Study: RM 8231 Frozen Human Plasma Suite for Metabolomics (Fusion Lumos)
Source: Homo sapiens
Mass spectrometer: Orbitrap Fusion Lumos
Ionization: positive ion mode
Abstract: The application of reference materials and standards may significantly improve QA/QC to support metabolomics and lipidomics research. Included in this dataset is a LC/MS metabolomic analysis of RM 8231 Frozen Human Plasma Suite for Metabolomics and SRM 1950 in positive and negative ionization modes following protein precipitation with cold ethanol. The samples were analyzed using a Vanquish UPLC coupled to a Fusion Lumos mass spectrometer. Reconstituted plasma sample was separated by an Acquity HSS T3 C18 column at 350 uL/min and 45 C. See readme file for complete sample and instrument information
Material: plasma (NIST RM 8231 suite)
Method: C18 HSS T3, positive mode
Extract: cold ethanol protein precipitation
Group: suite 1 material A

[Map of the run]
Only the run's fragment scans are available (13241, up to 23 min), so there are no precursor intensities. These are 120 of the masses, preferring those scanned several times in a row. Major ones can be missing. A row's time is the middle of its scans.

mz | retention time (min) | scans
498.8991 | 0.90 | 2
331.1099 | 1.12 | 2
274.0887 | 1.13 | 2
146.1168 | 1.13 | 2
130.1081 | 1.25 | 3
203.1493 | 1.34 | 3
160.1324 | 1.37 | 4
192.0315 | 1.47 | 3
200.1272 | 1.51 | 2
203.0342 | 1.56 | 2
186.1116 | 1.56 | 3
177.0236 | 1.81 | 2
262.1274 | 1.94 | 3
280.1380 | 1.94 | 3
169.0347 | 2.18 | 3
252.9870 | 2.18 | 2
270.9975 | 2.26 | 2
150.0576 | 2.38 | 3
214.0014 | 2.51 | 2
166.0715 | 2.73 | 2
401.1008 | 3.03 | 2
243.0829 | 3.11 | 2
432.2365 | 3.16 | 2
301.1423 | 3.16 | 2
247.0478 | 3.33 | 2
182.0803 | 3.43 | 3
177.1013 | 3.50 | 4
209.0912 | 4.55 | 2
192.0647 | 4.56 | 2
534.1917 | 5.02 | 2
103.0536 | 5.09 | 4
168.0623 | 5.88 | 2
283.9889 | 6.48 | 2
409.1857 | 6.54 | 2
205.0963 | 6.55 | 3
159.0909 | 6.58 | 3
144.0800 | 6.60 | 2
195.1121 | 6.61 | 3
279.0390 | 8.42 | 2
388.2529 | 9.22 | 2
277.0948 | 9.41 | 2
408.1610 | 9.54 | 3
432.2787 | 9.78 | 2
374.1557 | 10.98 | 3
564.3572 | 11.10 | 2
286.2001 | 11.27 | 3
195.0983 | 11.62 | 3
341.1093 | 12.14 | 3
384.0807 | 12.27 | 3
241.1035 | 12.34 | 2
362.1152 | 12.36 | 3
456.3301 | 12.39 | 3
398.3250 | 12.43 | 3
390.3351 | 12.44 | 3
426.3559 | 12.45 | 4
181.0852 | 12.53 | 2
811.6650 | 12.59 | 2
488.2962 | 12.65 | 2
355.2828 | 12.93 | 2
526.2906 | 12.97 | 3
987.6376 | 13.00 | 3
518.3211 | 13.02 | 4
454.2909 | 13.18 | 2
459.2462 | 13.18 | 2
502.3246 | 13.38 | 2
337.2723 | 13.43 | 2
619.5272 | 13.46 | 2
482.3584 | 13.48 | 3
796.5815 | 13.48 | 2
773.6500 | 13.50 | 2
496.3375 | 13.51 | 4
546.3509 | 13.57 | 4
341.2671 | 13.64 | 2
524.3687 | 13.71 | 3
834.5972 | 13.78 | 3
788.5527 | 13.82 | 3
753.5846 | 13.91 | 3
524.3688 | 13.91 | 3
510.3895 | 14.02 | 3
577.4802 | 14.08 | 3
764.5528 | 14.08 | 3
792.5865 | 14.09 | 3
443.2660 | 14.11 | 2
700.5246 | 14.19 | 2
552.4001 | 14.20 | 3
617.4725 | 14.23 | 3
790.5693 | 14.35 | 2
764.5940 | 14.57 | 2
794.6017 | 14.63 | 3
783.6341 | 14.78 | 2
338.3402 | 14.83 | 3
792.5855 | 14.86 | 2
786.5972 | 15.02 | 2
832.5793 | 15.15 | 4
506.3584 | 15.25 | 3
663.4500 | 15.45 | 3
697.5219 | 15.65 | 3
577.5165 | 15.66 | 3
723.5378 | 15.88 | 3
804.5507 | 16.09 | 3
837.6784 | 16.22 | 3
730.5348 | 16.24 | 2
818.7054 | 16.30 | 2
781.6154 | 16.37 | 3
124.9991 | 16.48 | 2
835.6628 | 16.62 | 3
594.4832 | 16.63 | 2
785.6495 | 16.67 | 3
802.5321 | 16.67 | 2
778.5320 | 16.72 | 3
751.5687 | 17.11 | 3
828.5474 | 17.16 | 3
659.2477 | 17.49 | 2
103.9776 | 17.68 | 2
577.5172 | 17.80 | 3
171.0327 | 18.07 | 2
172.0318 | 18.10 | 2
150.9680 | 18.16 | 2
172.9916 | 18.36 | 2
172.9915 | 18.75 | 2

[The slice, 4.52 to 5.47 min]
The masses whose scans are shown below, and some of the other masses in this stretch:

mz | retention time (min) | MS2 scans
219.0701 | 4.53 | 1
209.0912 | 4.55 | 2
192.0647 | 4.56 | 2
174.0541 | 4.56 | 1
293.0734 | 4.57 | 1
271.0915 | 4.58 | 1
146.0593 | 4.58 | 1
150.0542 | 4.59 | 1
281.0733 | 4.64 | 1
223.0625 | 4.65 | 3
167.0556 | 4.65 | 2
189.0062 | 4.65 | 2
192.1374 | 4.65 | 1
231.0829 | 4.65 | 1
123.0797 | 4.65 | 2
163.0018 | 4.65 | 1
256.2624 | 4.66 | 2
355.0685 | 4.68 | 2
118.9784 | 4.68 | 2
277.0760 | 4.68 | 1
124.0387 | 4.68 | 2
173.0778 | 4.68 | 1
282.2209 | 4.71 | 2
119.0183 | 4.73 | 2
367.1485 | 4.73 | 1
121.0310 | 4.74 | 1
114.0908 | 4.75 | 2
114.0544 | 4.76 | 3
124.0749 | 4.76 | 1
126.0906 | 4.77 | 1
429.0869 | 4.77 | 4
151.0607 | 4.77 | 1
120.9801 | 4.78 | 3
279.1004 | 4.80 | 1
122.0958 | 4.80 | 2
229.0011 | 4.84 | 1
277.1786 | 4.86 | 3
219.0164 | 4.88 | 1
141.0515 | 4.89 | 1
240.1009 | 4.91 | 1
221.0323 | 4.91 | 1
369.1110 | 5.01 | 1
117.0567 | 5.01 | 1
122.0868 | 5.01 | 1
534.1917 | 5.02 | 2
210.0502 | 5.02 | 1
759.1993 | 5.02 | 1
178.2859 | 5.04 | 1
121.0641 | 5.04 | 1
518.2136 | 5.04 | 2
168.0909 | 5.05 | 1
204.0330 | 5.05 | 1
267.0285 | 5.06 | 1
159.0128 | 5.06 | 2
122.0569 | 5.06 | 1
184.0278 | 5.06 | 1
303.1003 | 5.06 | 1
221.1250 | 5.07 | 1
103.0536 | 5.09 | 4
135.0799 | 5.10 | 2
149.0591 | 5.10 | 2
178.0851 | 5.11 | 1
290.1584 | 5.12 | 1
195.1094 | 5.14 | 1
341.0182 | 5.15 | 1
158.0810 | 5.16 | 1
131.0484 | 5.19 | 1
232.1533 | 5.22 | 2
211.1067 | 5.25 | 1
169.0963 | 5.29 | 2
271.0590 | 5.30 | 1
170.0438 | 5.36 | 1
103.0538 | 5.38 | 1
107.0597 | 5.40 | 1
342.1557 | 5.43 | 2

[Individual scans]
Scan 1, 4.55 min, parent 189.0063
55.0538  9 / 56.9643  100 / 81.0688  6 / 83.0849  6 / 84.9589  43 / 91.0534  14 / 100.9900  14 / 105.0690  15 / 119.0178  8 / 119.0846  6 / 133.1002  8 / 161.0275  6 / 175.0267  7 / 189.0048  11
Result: Probably not a sample metabolite as such: calcium adduct ion, CaC5H9O5+. A better scan would help confirm this. Estimated probability 0.95.

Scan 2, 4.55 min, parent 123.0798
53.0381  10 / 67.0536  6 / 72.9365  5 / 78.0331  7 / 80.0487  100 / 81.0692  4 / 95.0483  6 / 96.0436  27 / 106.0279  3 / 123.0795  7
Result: Ion formula probably C8H11O+. This ion alone may not settle the call. Much of the strong signal is not assigned to this ion.

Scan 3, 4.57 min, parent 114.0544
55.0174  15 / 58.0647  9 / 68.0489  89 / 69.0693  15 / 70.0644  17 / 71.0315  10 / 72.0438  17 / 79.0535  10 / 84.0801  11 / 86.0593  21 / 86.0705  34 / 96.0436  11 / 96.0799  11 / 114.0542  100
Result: Ion C5H8NO2+, likely [M+H]+ of C5H7NO2; structure open. Estimated probability 0.87.
Peaks:
m/z 55.0174 C3H3O+ (loss of C2H5NO)
m/z 58.0647 C3H8N+ (loss of C2O2)
m/z 68.0489 C4H6N+ (loss of CH2O2)
m/z 70.0644 C4H8N+ (loss of CO2)
m/z 72.0438 C3H6NO+ (loss of C2H2O)
m/z 86.0593 C4H8NO+ (loss of CO)
m/z 96.0436 C5H6NO+ (loss of H2O)
m/z 114.0542 C5H8NO2+ (precursor)

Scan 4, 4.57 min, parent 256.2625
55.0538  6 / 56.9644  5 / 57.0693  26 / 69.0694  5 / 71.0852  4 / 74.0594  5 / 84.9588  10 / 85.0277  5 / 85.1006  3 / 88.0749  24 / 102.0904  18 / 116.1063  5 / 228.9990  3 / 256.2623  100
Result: [M+H]+ of C16H33NO; probably Palmitamide, CCCCCCCCCCCCCCCC(N)=O or a near isomer. Estimated probability 0.77. Likely class: Fatty Acyls.
Peaks:
m/z 55.0538 C4H7+
m/z 57.0693 C4H9+ (loss of C12H25NO)
m/z 69.0694 C5H9+ (loss of C11H25NO)
m/z 71.0852 C5H11+ (loss of C11H23NO)
m/z 74.0594 C3H8NO+ (loss of C13H26)
m/z 85.1006 C6H13+ (loss of C10H21NO)
m/z 88.0749 C4H10NO+ (loss of C12H24)
m/z 102.0904 C5H12NO+ (loss of C11H22)
m/z 116.1063 C6H14NO+ (loss of C10H20)
m/z 256.2623 C16H34NO+ (precursor)
Chance of each structure for C16H33NO [M+H]+:
Palmitamide, CCCCCCCCCCCCCCCC(N)=O, p=0.45
none of these, p=0.55

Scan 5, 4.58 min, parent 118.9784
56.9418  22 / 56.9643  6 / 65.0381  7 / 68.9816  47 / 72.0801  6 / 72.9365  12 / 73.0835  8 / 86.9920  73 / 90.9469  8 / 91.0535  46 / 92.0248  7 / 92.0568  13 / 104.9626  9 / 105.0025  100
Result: Probably not a sample metabolite as such: iron adduct ion, FeC2H7O2+. A better scan would help confirm this. Estimated probability 0.95.

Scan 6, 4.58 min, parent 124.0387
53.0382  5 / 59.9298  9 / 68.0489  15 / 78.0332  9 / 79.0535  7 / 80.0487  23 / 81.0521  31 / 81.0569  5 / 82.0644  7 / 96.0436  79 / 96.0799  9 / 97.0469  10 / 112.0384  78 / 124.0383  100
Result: Ion C6H6NO2+, likely [M+H]+ of C6H5NO2; structure open. Estimated probability 0.80.
Peaks:
m/z 53.0382 C4H5+ (loss of C2HNO2)
m/z 68.0489 C4H6N+ (loss of C2O2)
m/z 78.0332 C5H4N+ (loss of CH2O2)
m/z 80.0487 C5H6N+ (loss of CO2)
m/z 96.0436 C5H6NO+ (loss of CO)
m/z 124.0383 C6H6NO2+ (precursor)

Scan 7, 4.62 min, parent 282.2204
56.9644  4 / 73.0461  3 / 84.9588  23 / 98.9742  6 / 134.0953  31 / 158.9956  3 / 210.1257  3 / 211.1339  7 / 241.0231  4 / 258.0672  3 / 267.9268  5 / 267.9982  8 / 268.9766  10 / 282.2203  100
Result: The ion is C20H28N+.

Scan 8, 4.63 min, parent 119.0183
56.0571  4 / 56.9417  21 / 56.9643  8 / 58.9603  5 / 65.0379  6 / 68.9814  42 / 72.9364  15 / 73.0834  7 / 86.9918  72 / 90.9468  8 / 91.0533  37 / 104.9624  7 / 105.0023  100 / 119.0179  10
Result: Probably not a sample metabolite as such: magnesium adduct ion, MgC2H7O4+. Estimated probability 0.87.

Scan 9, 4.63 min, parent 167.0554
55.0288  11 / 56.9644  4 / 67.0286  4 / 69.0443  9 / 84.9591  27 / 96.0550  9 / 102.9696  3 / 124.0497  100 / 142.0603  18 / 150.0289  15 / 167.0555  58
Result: The ion is C6H7N4O2+. Estimated probability 1.00.
Peaks:
m/z 55.0288 C2H3N2+ (loss of C4H4N2O2)
m/z 69.0443 C3H5N2+ (loss of C3H2N2O2)
m/z 96.0550 C4H6N3+ (loss of C2HNO2)
m/z 124.0497 C5H6N3O+ (loss of HNCO)
m/z 150.0289 C6H4N3O2+ (loss of NH3)
m/z 167.0555 C6H7N4O2+ (precursor)

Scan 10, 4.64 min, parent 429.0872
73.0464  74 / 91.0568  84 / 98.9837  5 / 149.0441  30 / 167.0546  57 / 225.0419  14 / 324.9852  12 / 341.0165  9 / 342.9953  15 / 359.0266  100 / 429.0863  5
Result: Likely siloxane background ion. Estimated probability 0.95.

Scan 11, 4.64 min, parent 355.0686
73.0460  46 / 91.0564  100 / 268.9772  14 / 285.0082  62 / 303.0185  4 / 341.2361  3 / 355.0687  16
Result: Likely siloxane background ion. Estimated probability 0.95.

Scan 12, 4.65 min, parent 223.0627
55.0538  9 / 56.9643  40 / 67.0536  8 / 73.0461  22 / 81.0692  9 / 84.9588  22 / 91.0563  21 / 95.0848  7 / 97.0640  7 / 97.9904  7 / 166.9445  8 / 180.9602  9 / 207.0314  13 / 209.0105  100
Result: Fragments with one fitting formula: 97.0640 C6H9O+, 95.0848 C7H11+, 81.0692 C6H9+, 67.0536 C5H7+, 55.0538 C4H7+.

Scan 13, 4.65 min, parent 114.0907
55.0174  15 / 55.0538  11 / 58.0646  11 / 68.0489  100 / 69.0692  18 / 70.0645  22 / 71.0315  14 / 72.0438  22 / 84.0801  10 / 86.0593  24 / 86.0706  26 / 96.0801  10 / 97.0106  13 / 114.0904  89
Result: Ion C6H12NO+, likely [M+H]+ of C6H11NO; structure open. Estimated probability 0.72.
Peaks:
m/z 55.0174 C3H3O+ (loss of C3H9N)
m/z 55.0538 C4H7+ (loss of C2H5NO)
m/z 58.0646 C3H8N+ (loss of C3H4O)
m/z 68.0489 C4H6N+ (loss of C2H6O)
m/z 69.0692 C5H9+ (loss of CH3NO)
m/z 70.0645 C4H8N+ (loss of C2H4O)
m/z 72.0438 C3H6NO+ (loss of C3H6)
m/z 84.0801 C5H10N+ (loss of CH2O)
m/z 86.0593 C4H8NO+ (loss of C2H4)
m/z 96.0801 C6H10N+ (loss of H2O)
m/z 114.0904 C6H12NO+ (precursor)
Chance of each structure for C6H11NO [M+H]+:
Caprolactam, OC1=NCCCCC1, p=0.33
2-imino-4-methylpentanal, CC(C)CC(=N)C=O, p=0.05
2-iminohexanal, CCCCC(=N)C=O, p=0.05
none of these, p=0.57

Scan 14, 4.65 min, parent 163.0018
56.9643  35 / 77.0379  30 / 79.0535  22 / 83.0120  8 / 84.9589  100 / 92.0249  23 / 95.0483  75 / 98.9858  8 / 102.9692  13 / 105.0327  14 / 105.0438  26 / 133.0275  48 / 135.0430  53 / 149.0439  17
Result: Probably not a sample metabolite as such: calcium adduct ion, CaC2H7N2O4+. Estimated probability 0.62.

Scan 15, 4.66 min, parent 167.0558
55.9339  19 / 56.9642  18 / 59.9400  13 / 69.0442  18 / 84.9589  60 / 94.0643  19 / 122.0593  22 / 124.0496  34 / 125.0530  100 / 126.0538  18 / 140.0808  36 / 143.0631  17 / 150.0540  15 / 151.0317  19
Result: Ion C6H7N4O2+, likely [M+H]+ of C6H6N4O2; structure open. Much of the strong signal is not assigned to this ion.

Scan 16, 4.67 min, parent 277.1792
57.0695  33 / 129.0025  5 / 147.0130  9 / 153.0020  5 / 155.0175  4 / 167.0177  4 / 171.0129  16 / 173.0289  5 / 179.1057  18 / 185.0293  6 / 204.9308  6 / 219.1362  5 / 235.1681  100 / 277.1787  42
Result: The ion is C17H25O3+. A better scan would help confirm this. Estimated probability 0.97.
Peaks:
m/z 57.0695 C4H9+
m/z 179.1057 C11H15O2+ (loss of C6H10O)
m/z 219.1362 C14H19O2+ (loss of C3H6O)
m/z 235.1681 C15H23O2+ (loss of C2H2O)
m/z 277.1787 C17H25O3+ (precursor)
Chance of each structure for C17H24O3 [M+H]+:
(2,6-ditert-butyl-4-formylphenyl) acetate, CC(=O)Oc1c(C(C)(C)C)cc(C=O)cc1C(C)(C)C, p=0.12
none of these, p=0.88

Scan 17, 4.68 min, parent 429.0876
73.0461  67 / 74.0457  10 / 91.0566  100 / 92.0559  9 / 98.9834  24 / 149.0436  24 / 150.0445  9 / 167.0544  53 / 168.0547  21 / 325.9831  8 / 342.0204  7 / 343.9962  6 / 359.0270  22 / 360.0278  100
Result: Likely siloxane background ion. A better scan would help confirm this. Estimated probability 0.93.

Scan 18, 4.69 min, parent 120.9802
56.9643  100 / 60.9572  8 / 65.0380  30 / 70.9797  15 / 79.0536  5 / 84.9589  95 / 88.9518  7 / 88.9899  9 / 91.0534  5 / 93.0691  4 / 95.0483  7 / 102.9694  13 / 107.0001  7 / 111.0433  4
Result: Probably not a sample metabolite as such: calcium adduct ion, CaCH5O4+. Estimated probability 0.56.

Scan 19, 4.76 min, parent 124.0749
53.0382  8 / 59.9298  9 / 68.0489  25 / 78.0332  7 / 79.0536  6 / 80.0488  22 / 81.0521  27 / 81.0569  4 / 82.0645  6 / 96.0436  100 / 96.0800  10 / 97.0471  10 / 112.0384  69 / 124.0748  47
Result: Ion C7H10NO+, likely [M+H]+ of C7H9NO; structure open. Estimated probability 0.72.
Peaks:
m/z 53.0382 C4H5+ (loss of C3H5NO)
m/z 68.0489 C4H6N+ (loss of C3H4O)
m/z 78.0332 C5H4N+ (loss of C2H6O)
m/z 79.0536 C6H7+ (loss of CH3NO)
m/z 80.0488 C5H6N+ (loss of C2H4O)
m/z 82.0645 C5H8N+ (loss of C2H2O)
m/z 96.0436 C5H6NO+ (loss of C2H4)
m/z 96.0800 C6H10N+ (loss of CO)
m/z 124.0748 C7H10NO+ (precursor)

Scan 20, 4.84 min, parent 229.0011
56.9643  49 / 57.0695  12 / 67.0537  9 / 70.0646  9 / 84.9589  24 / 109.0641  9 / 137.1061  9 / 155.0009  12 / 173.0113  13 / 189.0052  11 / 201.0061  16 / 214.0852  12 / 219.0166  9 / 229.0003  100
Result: Neutral losses: CO to 201.0061, C2H2O3 to 155.0009.

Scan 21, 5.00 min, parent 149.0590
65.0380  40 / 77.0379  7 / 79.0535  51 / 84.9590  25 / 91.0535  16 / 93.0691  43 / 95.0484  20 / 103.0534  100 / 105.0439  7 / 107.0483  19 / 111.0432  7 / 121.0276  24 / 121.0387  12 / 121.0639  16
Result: The ion is C9H9O2+. Estimated probability 1.00.
Peaks:
m/z 65.0380 C5H5+ (loss of C4H4O2)
m/z 77.0379 C6H5+ (loss of C3H4O2)
m/z 79.0535 C6H7+ (loss of C3H2O2)
m/z 91.0535 C7H7+ (loss of C2H2O2)
m/z 93.0691 C7H9+ (loss of C2O2)
m/z 95.0484 C6H7O+ (loss of C3H2O)
m/z 103.0534 C8H7+ (loss of CH2O2)
m/z 107.0483 C7H7O+ (loss of C2H2O)
m/z 111.0432 C6H7O2+ (loss of C3H2)
m/z 121.0276 C7H5O2+ (loss of C2H4)
m/z 121.0639 C8H9O+ (loss of CO)

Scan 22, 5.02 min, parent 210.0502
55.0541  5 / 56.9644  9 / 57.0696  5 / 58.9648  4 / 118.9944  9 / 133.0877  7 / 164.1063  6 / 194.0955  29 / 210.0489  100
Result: Fragments with one fitting formula: 55.0541 C4H7+.

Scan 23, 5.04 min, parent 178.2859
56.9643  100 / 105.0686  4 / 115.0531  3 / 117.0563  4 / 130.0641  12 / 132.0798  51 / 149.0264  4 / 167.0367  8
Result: Not annotated.

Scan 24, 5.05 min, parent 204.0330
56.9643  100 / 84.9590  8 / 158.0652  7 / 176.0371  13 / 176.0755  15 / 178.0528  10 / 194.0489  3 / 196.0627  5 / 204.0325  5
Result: Probably not a sample metabolite as such: calcium adduct ion, CaC6H13N2OCl+. Estimated probability 0.54.

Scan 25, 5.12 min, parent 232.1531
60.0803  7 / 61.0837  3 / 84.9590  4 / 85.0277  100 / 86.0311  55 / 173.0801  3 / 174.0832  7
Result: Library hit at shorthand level: CAR 4:0 | C11H21NO4 | [M+H]+. The spectrum gives chain length, not branching or attachment site. Compound class: acylcarnitine.
Peaks:
m/z 60.0803 C3H10N+ (loss of C8H12O4)
m/z 85.0277 C4H5O2+ (loss of C7H17NO2)
m/z 173.0801 C8H13O4+ (loss of C3H9N)

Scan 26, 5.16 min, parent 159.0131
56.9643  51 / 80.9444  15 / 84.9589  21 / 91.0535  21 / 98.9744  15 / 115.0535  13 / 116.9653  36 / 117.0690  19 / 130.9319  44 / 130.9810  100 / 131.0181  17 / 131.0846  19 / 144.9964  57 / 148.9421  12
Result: Neutral losses: CO to 131.0181, C2H4 to 130.9810, C3H6 to 116.9653.

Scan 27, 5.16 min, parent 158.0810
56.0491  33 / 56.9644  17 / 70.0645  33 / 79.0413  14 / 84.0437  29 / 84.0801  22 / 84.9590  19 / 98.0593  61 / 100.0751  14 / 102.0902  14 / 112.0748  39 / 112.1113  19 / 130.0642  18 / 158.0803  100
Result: Ion C7H12NO3+, likely [M+H]+ of C7H11NO3; structure open. Estimated probability 0.71.
Peaks:
m/z 56.0491 C3H6N+ (loss of C4H6O3)
m/z 70.0645 C4H8N+ (loss of C3H4O3)
m/z 79.0413 C5H5N+•
m/z 84.0437 C4H6NO+ (loss of C3H6O2)
m/z 84.0801 C5H10N+ (loss of C2H2O3)
m/z 98.0593 C5H8NO+ (loss of C2H4O2)
m/z 100.0751 C5H10NO+ (loss of C2H2O2)
m/z 102.0902 C5H12NO+ (loss of C2O2)
m/z 112.0748 C6H10NO+ (loss of CH2O2)
m/z 158.0803 C7H12NO3+ (precursor)

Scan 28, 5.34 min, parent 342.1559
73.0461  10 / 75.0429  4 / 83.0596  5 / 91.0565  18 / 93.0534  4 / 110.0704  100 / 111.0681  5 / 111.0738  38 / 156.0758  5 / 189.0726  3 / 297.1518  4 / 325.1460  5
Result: The ion is C17H20N5O3+. Estimated probability 1.00.
Peaks:
m/z 83.0596 C4H7N2+
m/z 93.0534 C3H9O3+
m/z 110.0704 C5H8N3+
m/z 156.0758 C6H10N3O2+ (loss of C11H10N2O)

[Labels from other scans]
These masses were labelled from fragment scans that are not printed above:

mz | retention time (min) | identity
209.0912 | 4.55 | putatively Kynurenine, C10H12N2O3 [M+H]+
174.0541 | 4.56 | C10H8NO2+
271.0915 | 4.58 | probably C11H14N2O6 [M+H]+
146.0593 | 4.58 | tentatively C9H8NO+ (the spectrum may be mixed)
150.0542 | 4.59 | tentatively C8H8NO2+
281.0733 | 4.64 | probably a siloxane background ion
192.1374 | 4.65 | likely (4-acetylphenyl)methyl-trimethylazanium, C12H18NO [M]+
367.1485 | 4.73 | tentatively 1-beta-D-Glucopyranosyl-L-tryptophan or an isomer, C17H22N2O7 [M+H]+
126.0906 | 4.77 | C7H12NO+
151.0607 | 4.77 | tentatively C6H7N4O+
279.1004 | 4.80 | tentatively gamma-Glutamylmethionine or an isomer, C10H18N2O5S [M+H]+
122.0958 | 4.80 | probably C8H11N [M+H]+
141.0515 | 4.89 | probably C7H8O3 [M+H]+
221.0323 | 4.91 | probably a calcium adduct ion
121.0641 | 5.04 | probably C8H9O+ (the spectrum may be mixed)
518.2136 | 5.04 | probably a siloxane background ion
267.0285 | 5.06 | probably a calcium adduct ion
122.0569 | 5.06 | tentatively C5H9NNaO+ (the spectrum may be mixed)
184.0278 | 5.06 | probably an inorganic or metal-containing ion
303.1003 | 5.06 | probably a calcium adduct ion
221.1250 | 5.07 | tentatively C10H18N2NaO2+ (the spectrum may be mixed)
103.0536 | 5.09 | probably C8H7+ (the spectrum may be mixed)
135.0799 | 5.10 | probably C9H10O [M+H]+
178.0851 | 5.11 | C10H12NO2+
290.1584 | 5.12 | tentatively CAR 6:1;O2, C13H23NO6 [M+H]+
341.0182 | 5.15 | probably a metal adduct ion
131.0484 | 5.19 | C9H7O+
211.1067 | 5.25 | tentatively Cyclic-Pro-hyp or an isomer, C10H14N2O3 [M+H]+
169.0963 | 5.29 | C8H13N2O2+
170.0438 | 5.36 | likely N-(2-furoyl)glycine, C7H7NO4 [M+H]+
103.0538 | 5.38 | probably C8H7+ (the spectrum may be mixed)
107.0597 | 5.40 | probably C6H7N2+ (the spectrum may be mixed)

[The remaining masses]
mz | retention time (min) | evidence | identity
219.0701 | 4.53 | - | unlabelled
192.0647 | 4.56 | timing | probably [M+H-NH3]+ of the molecule that gives 209.0912 (putatively Kynurenine)
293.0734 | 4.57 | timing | probably [M+Na]+ of the molecule that gives 271.0915 (C11H14N2O6)
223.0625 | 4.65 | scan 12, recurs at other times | unlabelled (perhaps background, or a peak's tail)
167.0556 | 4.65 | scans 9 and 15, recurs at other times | probably C6H6N4O2 [M+H]+ (the spectrum may be mixed) (perhaps background, or a peak's tail)
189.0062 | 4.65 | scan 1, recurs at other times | probably a calcium adduct ion (perhaps background, or a peak's tail)
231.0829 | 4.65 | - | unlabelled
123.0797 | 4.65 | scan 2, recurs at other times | tentatively C8H11O+ (the spectrum may be mixed) (perhaps background, or a peak's tail)
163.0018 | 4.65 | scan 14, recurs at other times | probably a calcium adduct ion (perhaps background, or a peak's tail)
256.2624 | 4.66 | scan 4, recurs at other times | likely Palmitamide or an isomer, C16H33NO [M+H]+, usually a lab contaminant (perhaps background, or a peak's tail)
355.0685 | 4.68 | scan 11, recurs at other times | probably a siloxane background ion (perhaps background, or a peak's tail)
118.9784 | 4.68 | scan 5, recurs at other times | probably an iron adduct ion (perhaps background, or a peak's tail)
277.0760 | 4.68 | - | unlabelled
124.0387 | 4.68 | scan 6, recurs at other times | probably C6H5NO2 [M+H]+ (perhaps background, or a peak's tail)
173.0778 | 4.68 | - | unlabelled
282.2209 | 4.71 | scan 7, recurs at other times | probably C20H28N+ (perhaps background, or a peak's tail)
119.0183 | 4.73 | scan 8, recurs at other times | probably a magnesium adduct ion (perhaps background, or a peak's tail)
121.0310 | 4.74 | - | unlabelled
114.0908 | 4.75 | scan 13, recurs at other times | probably C6H11NO [M+H]+ (perhaps background, or a peak's tail)
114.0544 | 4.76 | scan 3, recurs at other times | probably C5H7NO2 [M+H]+ (perhaps background, or a peak's tail)
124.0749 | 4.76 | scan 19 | probably C7H9NO [M+H]+
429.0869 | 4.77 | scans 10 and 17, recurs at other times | probably a siloxane background ion (perhaps background, or a peak's tail)
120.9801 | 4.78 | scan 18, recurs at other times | probably a calcium adduct ion (perhaps background, or a peak's tail)
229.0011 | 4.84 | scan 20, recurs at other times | unlabelled (perhaps background, or a peak's tail)
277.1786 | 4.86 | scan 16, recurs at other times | probably C17H25O3+ (perhaps background, or a peak's tail)
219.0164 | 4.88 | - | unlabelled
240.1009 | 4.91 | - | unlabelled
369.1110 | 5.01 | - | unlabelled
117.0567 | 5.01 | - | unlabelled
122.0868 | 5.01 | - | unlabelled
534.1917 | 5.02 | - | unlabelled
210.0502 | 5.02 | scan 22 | unlabelled
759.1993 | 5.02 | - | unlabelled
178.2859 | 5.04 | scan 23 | unlabelled
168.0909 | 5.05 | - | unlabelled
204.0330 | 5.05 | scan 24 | probably a calcium adduct ion
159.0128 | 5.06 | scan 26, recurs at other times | unlabelled (perhaps background, or a peak's tail)
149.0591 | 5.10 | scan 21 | C9H9O2+
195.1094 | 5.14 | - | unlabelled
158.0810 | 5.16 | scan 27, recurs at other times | probably C7H11NO3 [M+H]+ (perhaps background, or a peak's tail)
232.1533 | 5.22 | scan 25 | putatively CAR 4:0, C11H21NO4 [M+H]+
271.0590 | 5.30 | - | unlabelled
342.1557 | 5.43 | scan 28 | C17H20N5O3+

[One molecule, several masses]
- At 4.55 min, 2 masses probably come from one molecule, putatively Kynurenine (C10H12N2O3): 209.0912 [M+H]+ and 192.0647 [M+H-NH3]+.
- At 4.58 min, 2 masses probably come from one molecule, C11H14N2O6: 271.0915 [M+H]+ and 293.0734 [M+Na]+.